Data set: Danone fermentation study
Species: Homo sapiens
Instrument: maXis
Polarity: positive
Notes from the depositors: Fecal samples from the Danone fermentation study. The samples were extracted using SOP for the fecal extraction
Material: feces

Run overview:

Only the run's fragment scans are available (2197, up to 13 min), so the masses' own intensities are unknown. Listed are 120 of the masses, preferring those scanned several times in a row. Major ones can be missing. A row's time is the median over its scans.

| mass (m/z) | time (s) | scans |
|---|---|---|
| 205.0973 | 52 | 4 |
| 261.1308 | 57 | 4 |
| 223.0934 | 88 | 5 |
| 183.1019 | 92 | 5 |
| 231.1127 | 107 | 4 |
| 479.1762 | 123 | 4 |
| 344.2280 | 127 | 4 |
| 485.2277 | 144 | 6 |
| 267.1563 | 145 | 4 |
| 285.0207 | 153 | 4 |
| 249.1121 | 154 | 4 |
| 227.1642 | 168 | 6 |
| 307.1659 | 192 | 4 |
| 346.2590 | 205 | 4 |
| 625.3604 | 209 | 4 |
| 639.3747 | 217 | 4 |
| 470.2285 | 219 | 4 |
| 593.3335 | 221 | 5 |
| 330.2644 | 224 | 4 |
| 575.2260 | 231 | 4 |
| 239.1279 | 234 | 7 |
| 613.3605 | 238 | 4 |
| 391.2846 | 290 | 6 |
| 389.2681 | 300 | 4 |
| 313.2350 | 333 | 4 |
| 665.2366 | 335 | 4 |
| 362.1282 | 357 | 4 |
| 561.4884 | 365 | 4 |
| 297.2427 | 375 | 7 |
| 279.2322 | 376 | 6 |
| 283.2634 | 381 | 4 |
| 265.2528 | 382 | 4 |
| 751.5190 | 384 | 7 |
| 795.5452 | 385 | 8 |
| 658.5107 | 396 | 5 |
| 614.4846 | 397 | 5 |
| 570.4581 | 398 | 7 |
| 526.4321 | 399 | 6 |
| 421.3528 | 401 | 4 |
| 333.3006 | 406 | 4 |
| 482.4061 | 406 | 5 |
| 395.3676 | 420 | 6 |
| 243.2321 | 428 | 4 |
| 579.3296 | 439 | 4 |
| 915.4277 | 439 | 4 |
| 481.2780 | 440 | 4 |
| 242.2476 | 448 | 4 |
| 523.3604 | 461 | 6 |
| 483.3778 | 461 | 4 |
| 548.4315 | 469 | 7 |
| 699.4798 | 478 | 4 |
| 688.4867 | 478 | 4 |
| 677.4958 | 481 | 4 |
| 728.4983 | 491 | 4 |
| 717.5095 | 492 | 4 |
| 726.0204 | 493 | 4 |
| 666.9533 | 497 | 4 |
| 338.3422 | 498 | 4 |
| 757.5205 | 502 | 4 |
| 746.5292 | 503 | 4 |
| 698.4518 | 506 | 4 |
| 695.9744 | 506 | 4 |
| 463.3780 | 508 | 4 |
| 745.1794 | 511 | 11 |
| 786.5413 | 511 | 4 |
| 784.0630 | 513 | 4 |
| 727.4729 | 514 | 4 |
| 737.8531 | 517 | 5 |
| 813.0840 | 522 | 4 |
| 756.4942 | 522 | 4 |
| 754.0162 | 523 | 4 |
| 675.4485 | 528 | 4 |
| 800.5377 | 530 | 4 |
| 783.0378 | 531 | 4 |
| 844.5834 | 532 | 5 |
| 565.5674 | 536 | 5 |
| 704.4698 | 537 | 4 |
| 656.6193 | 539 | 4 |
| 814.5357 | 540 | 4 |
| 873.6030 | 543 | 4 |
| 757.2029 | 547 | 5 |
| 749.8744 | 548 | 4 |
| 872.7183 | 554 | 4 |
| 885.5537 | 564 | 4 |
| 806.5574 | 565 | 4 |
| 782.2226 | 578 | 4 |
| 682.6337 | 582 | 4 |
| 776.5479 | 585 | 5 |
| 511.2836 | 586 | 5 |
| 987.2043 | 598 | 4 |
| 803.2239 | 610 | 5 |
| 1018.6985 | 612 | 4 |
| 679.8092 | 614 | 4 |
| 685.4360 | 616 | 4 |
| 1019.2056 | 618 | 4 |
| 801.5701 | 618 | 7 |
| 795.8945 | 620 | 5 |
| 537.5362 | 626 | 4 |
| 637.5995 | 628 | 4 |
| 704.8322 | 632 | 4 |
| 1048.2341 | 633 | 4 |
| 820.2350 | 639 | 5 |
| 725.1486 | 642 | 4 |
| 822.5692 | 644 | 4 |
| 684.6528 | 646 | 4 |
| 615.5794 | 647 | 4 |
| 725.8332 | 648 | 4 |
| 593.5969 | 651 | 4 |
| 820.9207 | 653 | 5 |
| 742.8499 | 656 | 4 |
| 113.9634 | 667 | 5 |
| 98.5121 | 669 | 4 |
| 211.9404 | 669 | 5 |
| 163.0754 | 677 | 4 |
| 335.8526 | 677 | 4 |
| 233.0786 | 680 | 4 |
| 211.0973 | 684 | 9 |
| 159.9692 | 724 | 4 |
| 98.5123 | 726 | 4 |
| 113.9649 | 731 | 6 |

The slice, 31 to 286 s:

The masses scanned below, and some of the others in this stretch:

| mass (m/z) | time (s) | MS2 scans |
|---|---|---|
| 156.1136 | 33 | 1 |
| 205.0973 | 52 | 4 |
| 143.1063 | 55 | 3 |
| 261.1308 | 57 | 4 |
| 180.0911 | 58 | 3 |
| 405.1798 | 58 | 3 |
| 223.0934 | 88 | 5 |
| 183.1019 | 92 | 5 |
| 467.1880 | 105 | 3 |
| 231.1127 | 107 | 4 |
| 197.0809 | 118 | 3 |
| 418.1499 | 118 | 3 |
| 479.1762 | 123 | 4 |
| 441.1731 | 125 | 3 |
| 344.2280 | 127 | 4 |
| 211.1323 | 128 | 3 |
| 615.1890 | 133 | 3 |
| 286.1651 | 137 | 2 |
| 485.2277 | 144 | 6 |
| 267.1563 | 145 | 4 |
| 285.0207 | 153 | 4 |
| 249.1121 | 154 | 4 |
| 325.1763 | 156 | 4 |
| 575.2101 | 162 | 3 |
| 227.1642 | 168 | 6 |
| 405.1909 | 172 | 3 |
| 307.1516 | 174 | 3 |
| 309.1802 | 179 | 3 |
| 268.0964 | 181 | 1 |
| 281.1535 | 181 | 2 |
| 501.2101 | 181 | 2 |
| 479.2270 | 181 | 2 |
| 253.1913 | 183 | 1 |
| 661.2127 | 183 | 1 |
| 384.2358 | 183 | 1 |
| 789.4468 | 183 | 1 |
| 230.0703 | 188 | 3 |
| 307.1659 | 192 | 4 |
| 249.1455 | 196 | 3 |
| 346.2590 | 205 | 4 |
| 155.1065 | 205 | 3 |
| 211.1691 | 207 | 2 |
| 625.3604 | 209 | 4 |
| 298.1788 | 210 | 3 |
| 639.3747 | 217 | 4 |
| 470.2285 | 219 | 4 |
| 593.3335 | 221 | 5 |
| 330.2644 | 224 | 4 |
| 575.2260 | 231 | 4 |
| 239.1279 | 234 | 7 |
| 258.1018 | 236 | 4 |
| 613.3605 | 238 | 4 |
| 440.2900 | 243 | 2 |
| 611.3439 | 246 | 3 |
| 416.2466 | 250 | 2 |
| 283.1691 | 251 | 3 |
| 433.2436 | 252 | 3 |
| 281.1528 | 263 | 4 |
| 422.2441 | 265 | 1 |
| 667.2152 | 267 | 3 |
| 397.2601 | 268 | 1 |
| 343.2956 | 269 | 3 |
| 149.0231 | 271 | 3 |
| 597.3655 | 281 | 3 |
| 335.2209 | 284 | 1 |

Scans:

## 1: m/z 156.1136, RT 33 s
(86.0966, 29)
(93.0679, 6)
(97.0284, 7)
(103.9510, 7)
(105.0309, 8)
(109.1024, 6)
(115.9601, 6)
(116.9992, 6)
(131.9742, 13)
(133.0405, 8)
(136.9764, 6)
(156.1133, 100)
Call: Small ions: 86.0966 C5H12N+.

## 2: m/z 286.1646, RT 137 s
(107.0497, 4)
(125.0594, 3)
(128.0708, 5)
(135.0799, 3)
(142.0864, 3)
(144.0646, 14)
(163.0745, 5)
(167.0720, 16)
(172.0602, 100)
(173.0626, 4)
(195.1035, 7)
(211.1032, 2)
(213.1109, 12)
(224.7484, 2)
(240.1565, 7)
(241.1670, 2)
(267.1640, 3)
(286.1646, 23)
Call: Likely formula C14H23NO5 ([M+H]+, ion C14H24NO5+). Likely class: Carboxylic acids and derivatives.
Fragment ions:
  128.0708: C6H10NO2+
  144.0646: C6H10NO3+
  167.0720: C12H9N+•
  172.0602: C7H10NO4+
  213.1109: C11H17O4+ loss of C3H7NO
  286.1646: C14H24NO5+ precursor

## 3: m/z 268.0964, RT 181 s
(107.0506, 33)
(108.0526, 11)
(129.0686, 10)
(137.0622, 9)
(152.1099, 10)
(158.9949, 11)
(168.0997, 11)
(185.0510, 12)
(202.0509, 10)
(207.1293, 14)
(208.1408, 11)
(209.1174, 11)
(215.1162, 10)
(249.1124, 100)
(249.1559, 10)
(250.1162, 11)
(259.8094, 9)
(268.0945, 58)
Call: Best ion formula, uncertain: C16H14NO3+. This scan alone may not settle the call.

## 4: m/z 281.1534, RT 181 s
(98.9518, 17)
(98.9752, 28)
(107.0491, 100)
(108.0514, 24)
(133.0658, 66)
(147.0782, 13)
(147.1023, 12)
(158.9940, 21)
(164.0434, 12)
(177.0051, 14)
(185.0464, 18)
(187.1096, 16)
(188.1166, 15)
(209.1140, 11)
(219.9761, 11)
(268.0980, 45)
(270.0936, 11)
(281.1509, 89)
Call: Small ions: 107.0491 C7H7O+.

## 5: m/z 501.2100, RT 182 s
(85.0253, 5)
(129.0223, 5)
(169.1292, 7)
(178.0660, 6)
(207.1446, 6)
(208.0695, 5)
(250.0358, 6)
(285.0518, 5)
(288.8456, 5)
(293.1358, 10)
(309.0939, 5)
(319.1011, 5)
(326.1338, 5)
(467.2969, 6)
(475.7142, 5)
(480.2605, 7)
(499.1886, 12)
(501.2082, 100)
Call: Best ion formula, uncertain: C25H34NaO9+. This scan alone may not settle the call.

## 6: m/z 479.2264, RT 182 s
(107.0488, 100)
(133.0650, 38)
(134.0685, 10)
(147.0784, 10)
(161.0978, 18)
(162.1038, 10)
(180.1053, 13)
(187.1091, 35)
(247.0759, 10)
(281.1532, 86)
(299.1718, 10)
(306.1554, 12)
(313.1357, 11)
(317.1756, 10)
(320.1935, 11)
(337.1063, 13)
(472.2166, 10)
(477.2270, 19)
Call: Likely formula C25H34O9 ([M+H]+, ion C25H35O9+). This scan alone may not settle the call.
Ranked candidates for C25H34O9 [M+H]+:
  OCC1OC(OC(CCc2ccc(O)cc2)CC(O)CCc2ccc(O)cc2)C(O)C(O)C1O: 31%
  OCC1OC(OC(CCc2ccc(O)cc2)C(O)CCCc2ccc(O)cc2)C(O)C(O)C1O: 4%
  OCC1OC(OC(CCCCc2ccc(O)c(O)c2)CCc2ccc(O)cc2)C(O)C(O)C1O: 3%
  something else: 62%
Fragment ions:
  107.0488: C7H7O+
  133.0650: C9H9O+
  247.0759: C17H11O2+
  281.1532: C19H21O2+
  317.1756: C19H25O4+

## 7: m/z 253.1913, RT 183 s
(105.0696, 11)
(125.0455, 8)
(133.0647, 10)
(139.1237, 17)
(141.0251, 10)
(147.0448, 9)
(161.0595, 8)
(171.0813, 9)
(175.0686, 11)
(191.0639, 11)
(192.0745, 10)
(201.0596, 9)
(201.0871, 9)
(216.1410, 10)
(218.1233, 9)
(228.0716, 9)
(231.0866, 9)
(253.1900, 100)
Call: Best ion formula, uncertain: C14H25N2O2+. This scan alone may not settle the call.

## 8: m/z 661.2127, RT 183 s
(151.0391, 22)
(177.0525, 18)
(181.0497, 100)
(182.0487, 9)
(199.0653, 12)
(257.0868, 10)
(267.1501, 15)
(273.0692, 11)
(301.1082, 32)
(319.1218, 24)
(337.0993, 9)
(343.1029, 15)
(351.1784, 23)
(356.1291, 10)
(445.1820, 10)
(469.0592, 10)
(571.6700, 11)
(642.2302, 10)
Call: Best ion formula, uncertain: C32H37O15+.
Fragment ions:
  151.0391: C8H7O3+
  181.0497: C9H9O4+
  257.0868: C8H17O9+
  301.1082: C17H17O5+
  319.1218: C10H23O11+
  343.1029: C15H19O9+
  351.1784: C19H27O6+
  469.0592: C19H17O14+

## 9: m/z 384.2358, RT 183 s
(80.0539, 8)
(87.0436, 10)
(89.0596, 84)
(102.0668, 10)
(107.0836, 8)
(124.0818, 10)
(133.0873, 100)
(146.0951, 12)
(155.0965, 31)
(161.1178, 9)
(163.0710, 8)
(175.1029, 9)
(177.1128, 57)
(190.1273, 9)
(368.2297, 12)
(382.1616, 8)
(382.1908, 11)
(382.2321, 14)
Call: Best ion formula, uncertain: C20H34NO6+. This scan alone may not settle the call.

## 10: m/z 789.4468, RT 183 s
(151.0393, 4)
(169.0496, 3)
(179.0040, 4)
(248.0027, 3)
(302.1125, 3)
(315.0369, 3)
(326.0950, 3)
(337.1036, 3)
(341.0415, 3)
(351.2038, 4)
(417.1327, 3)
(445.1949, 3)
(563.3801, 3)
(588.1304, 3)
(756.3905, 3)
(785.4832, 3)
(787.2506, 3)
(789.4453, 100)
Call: Best ion formula, uncertain: C34H70NaO18+. This ion alone may not settle the call.

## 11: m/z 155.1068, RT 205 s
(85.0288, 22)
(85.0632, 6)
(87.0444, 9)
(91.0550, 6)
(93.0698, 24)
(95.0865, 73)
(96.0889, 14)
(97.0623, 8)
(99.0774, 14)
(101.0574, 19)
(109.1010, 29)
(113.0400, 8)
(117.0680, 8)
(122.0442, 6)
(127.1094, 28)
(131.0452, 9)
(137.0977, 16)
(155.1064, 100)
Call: The ion is C9H15O2+. This scan alone may not settle the call.

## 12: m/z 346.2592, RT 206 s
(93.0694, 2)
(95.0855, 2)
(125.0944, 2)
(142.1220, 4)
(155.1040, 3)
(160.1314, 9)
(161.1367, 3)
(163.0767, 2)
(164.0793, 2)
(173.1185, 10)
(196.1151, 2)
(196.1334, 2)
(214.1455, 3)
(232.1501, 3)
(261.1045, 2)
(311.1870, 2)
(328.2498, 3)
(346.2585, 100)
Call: Best ion formula, uncertain: C18H36NO5+. This scan alone may not settle the call.

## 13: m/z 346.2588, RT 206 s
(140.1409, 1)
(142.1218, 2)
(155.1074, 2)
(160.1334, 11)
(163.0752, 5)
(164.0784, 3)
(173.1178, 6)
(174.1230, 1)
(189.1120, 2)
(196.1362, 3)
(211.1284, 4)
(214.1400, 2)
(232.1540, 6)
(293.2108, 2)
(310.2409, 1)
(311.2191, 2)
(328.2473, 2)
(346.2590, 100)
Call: Best ion formula, uncertain: C18H36NO5+.
Ranked candidates for C18H35NO5 [M+H]+:
  OCC1C(O)C(O)C(O)CN1CCCCCCC1CCCCC1O: 9%
  something else: 91%
Fragment ions:
  142.1218: C8H16NO+
  155.1074: C9H15O2+
  160.1334: C8H18NO2+
  163.0752: C10H11O2+
  173.1178: C9H17O3+
  189.1120: C9H17O4+
  232.1540: C11H22NO4+
  293.2108: C18H29O3+ loss of 2 H2O + NH3
  328.2473: C18H34NO4+ loss of H2O
  346.2590: C18H36NO5+ precursor

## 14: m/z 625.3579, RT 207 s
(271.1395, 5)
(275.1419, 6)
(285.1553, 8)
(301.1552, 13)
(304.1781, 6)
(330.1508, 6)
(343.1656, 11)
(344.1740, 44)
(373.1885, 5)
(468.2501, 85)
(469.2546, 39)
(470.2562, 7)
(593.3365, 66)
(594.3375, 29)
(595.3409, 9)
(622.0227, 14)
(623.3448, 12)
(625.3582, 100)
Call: Likely formula C34H48N4O7 ([M+H]+, ion C34H49N4O7+). Likely class: Tetrapyrroles and derivatives.
Fragment ions:
  271.1395: C11H19N4O4+
  275.1419: C20H19O+
  285.1553: C12H21N4O4+
  301.1552: C17H21N2O3+
  343.1656: C19H23N2O4+
  344.1740: C22H22N3O+
  625.3582: C34H49N4O7+ precursor

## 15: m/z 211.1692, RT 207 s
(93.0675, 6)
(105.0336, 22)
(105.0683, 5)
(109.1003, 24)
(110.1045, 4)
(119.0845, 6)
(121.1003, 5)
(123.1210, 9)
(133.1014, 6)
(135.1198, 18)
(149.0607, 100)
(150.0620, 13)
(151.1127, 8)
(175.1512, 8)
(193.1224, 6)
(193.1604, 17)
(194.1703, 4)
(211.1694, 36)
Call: The ion is C13H23O2+. This scan alone may not settle the call. Some main peaks are unassigned, so the spectrum may be mixed.

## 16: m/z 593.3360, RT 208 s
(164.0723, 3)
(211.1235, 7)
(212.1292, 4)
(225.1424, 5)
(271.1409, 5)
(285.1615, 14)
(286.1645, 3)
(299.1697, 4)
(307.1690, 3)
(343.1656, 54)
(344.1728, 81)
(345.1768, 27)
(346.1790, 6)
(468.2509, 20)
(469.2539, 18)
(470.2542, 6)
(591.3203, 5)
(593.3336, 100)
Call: Likely formula C33H44N4O6 ([M+H]+, ion C33H45N4O6+). Likely class: Tetrapyrroles and derivatives.
Ranked candidates for C33H44N4O6 [M+H]+:
  CCC1=C(C)C(Cc2[nH]c(C=C3N=C(CC4NC(=O)C(C)C4CC)C(C)=C3CCC(=O)O)c(CCC(=O)O)c2C)NC1=O (in silico): 16%
  something else: 84%
Fragment ions:
  211.1235: C14H15N2+
  299.1697: C13H23N4O4+
  307.1690: C21H23O2+
  343.1656: C19H23N2O4+
  344.1728: C19H24N2O4+•
  469.2539: C26H35N3O5+•
  593.3336: C33H45N4O6+ precursor

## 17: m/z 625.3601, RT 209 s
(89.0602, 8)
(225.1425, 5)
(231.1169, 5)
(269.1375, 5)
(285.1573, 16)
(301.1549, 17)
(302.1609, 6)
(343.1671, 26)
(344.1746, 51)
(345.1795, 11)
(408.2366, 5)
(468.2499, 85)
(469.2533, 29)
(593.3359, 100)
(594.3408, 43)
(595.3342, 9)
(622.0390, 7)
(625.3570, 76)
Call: Likely formula C34H48N4O7 ([M+H]+, ion C34H49N4O7+). This scan alone may not settle the call.
Fragment ions:
  231.1169: C18H15+
  269.1375: C14H21O5+
  285.1573: C14H23NO5+•
  301.1549: C17H21N2O3+
  344.1746: C22H22N3O+
  408.2366: C22H34NO6+
  468.2499: C26H34N3O5+
  593.3359: C33H45N4O6+ loss of CH4O

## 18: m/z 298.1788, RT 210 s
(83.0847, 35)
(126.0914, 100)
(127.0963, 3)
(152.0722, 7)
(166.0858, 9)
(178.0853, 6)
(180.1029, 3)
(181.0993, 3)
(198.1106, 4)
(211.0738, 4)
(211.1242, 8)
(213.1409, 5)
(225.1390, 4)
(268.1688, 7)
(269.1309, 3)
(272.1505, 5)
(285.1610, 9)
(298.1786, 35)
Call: Best ion formula, uncertain: C17H25NNaO2+. This scan alone may not settle the call.
Ranked candidates for C17H25NO2 [M+Na]+:
  Menthyl anthranilate, CC1CCC(C(C)C)C(OC(=O)c2ccccc2N)C1: 13%
  something else: 87%
Fragment ions:
  83.0847: C6H11+
  126.0914: C7H12NO+
  166.0858: C9H12NO2+
  178.0853: C10H12NO2+
  298.1786: C17H25NNaO2+ precursor

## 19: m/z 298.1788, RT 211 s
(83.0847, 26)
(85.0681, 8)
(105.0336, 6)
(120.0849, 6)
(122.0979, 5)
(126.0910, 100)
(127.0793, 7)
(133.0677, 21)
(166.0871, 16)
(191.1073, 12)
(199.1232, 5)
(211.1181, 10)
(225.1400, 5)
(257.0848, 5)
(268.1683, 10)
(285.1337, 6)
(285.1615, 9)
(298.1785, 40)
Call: Best ion formula, uncertain: C17H25NNaO2+. This scan alone may not settle the call.
Ranked candidates for C17H25NO2 [M+Na]+:
  Menthyl anthranilate, CC1CCC(C(C)C)C(OC(=O)c2ccccc2N)C1: 13%
  something else: 87%
Fragment ions:
  83.0847: C6H11+
  105.0336: C7H5O+
  126.0910: C7H12NO+
  191.1073: C12H15O2+
  268.1683: C16H23NNaO+ loss of CH2O
  298.1785: C17H25NNaO2+ precursor

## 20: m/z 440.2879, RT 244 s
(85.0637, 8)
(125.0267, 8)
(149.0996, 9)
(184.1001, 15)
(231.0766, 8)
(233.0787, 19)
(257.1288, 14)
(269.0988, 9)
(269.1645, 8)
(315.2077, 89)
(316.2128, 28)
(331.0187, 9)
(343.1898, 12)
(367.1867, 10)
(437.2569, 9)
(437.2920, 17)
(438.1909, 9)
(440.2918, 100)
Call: Best ion formula, uncertain: C26H38N3O3+. This scan alone may not settle the call.
Fragment ions:
  184.1001: C12H12N2+•
  231.0766: C12H11N2O3+
  233.0787: C11H11N3O3+•
  257.1288: C15H17N2O2+
  269.1645: C17H21N2O+
  315.2077: C19H27N2O2+
  343.1898: C19H25N3O3+•
  440.2918: C26H38N3O3+ precursor

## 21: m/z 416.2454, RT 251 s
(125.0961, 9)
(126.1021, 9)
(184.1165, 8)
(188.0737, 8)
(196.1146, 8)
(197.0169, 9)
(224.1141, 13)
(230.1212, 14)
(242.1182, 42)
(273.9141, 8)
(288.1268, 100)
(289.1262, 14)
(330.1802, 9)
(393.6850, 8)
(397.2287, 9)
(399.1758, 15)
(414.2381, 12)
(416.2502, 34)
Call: Small ions: 126.1021 C6H12N3+, 125.0961 C8H13O+.

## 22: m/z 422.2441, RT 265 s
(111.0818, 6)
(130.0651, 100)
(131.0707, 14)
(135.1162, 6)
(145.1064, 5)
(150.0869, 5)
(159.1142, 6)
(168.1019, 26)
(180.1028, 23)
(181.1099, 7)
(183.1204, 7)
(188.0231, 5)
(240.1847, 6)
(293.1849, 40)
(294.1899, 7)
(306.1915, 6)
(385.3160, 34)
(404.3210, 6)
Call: Likely formula C25H31N3O3 ([M+H]+, ion C25H32N3O3+).
Fragment ions:
  130.0651: C9H8N+
  135.1162: C10H15+
  150.0869: C4H12N3O3+
  168.1019: C9H14NO2+
  293.1849: C16H25N2O3+

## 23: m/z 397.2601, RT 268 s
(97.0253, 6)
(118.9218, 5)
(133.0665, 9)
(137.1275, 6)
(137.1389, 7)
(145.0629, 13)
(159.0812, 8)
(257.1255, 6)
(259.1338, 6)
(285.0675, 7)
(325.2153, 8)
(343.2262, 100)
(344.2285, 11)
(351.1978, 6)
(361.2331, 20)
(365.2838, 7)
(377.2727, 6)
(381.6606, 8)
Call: Likely formula C22H36O6 ([M+H]+, ion C22H37O6+). This scan alone may not settle the call.
Fragment ions:
  325.2153: C22H29O2+
  343.2262: C22H31O3+ loss of 3 H2O

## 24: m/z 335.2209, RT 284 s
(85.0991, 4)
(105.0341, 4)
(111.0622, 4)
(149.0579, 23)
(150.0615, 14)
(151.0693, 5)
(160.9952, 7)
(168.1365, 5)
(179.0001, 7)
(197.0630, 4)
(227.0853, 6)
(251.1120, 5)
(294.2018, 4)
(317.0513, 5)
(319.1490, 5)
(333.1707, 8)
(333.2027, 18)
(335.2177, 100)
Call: Best ion formula, uncertain: C18H32NaO4+. This scan alone may not settle the call.

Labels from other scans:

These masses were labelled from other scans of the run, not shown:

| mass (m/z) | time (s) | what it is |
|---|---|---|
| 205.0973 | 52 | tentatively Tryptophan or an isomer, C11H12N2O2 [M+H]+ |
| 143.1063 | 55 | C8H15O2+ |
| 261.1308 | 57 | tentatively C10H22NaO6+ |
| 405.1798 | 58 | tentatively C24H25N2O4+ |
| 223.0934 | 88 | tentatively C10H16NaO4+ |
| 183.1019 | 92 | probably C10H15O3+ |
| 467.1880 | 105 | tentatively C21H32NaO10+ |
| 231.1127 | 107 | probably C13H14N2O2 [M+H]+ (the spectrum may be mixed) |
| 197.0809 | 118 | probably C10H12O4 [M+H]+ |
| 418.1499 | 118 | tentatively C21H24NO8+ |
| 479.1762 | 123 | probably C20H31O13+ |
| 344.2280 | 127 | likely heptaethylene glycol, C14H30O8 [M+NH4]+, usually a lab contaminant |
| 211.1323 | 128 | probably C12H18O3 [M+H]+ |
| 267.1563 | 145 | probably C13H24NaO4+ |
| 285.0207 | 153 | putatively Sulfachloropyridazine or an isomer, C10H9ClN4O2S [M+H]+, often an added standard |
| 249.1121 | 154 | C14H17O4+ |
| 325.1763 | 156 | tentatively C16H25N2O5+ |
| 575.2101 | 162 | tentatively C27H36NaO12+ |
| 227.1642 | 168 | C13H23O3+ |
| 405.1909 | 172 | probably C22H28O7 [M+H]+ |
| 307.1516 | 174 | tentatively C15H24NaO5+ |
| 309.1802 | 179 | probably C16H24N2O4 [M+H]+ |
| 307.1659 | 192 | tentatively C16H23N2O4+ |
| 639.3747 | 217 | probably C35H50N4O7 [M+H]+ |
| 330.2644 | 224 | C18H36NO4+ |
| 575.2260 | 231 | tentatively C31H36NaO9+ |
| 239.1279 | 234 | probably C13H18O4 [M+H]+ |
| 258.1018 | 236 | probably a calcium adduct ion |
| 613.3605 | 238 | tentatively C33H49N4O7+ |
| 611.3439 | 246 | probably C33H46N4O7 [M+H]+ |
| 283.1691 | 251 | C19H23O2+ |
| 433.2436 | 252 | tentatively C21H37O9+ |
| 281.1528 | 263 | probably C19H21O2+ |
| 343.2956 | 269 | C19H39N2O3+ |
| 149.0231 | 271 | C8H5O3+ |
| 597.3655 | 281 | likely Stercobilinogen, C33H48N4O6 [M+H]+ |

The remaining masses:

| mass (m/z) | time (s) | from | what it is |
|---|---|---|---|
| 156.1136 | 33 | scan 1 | unassigned |
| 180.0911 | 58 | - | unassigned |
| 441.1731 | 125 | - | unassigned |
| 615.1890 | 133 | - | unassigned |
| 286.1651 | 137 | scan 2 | probably C14H23NO5 [M+H]+ |
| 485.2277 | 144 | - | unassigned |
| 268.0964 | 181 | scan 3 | tentatively C16H14NO3+ |
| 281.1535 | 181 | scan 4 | unassigned |
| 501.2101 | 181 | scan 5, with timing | probably [M+Na]+ of the molecule that gives 479.2270 (C25H34O9) |
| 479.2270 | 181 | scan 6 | probably C25H34O9 [M+H]+ |
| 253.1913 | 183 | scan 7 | tentatively C14H25N2O2+ |
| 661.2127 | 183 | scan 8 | tentatively C32H37O15+ |
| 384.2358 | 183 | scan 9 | tentatively C20H34NO6+ |
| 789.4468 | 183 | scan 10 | tentatively C34H70NaO18+ |
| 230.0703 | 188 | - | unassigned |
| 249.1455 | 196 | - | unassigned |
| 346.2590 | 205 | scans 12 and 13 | tentatively C18H36NO5+ |
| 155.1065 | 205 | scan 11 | probably C9H15O2+ |
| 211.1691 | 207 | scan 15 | probably C13H23O2+ (the spectrum may be mixed) |
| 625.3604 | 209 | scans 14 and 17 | probably C34H48N4O7 [M+H]+ |
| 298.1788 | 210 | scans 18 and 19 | tentatively C17H25NNaO2+ |
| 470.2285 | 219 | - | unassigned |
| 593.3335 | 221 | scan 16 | probably C33H44N4O6 [M+H]+ |
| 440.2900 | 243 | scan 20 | tentatively C26H38N3O3+ |
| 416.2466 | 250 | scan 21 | unassigned |
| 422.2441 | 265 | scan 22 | probably C25H31N3O3 [M+H]+ |
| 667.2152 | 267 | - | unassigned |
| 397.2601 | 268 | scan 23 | probably C22H36O6 [M+H]+ |
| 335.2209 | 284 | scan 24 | tentatively C18H32NaO4+ |

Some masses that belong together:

- At 181 s, 2 masses probably come from one molecule, C25H34O9: 479.2270 [M+H]+ and 501.2101 [M+Na]+.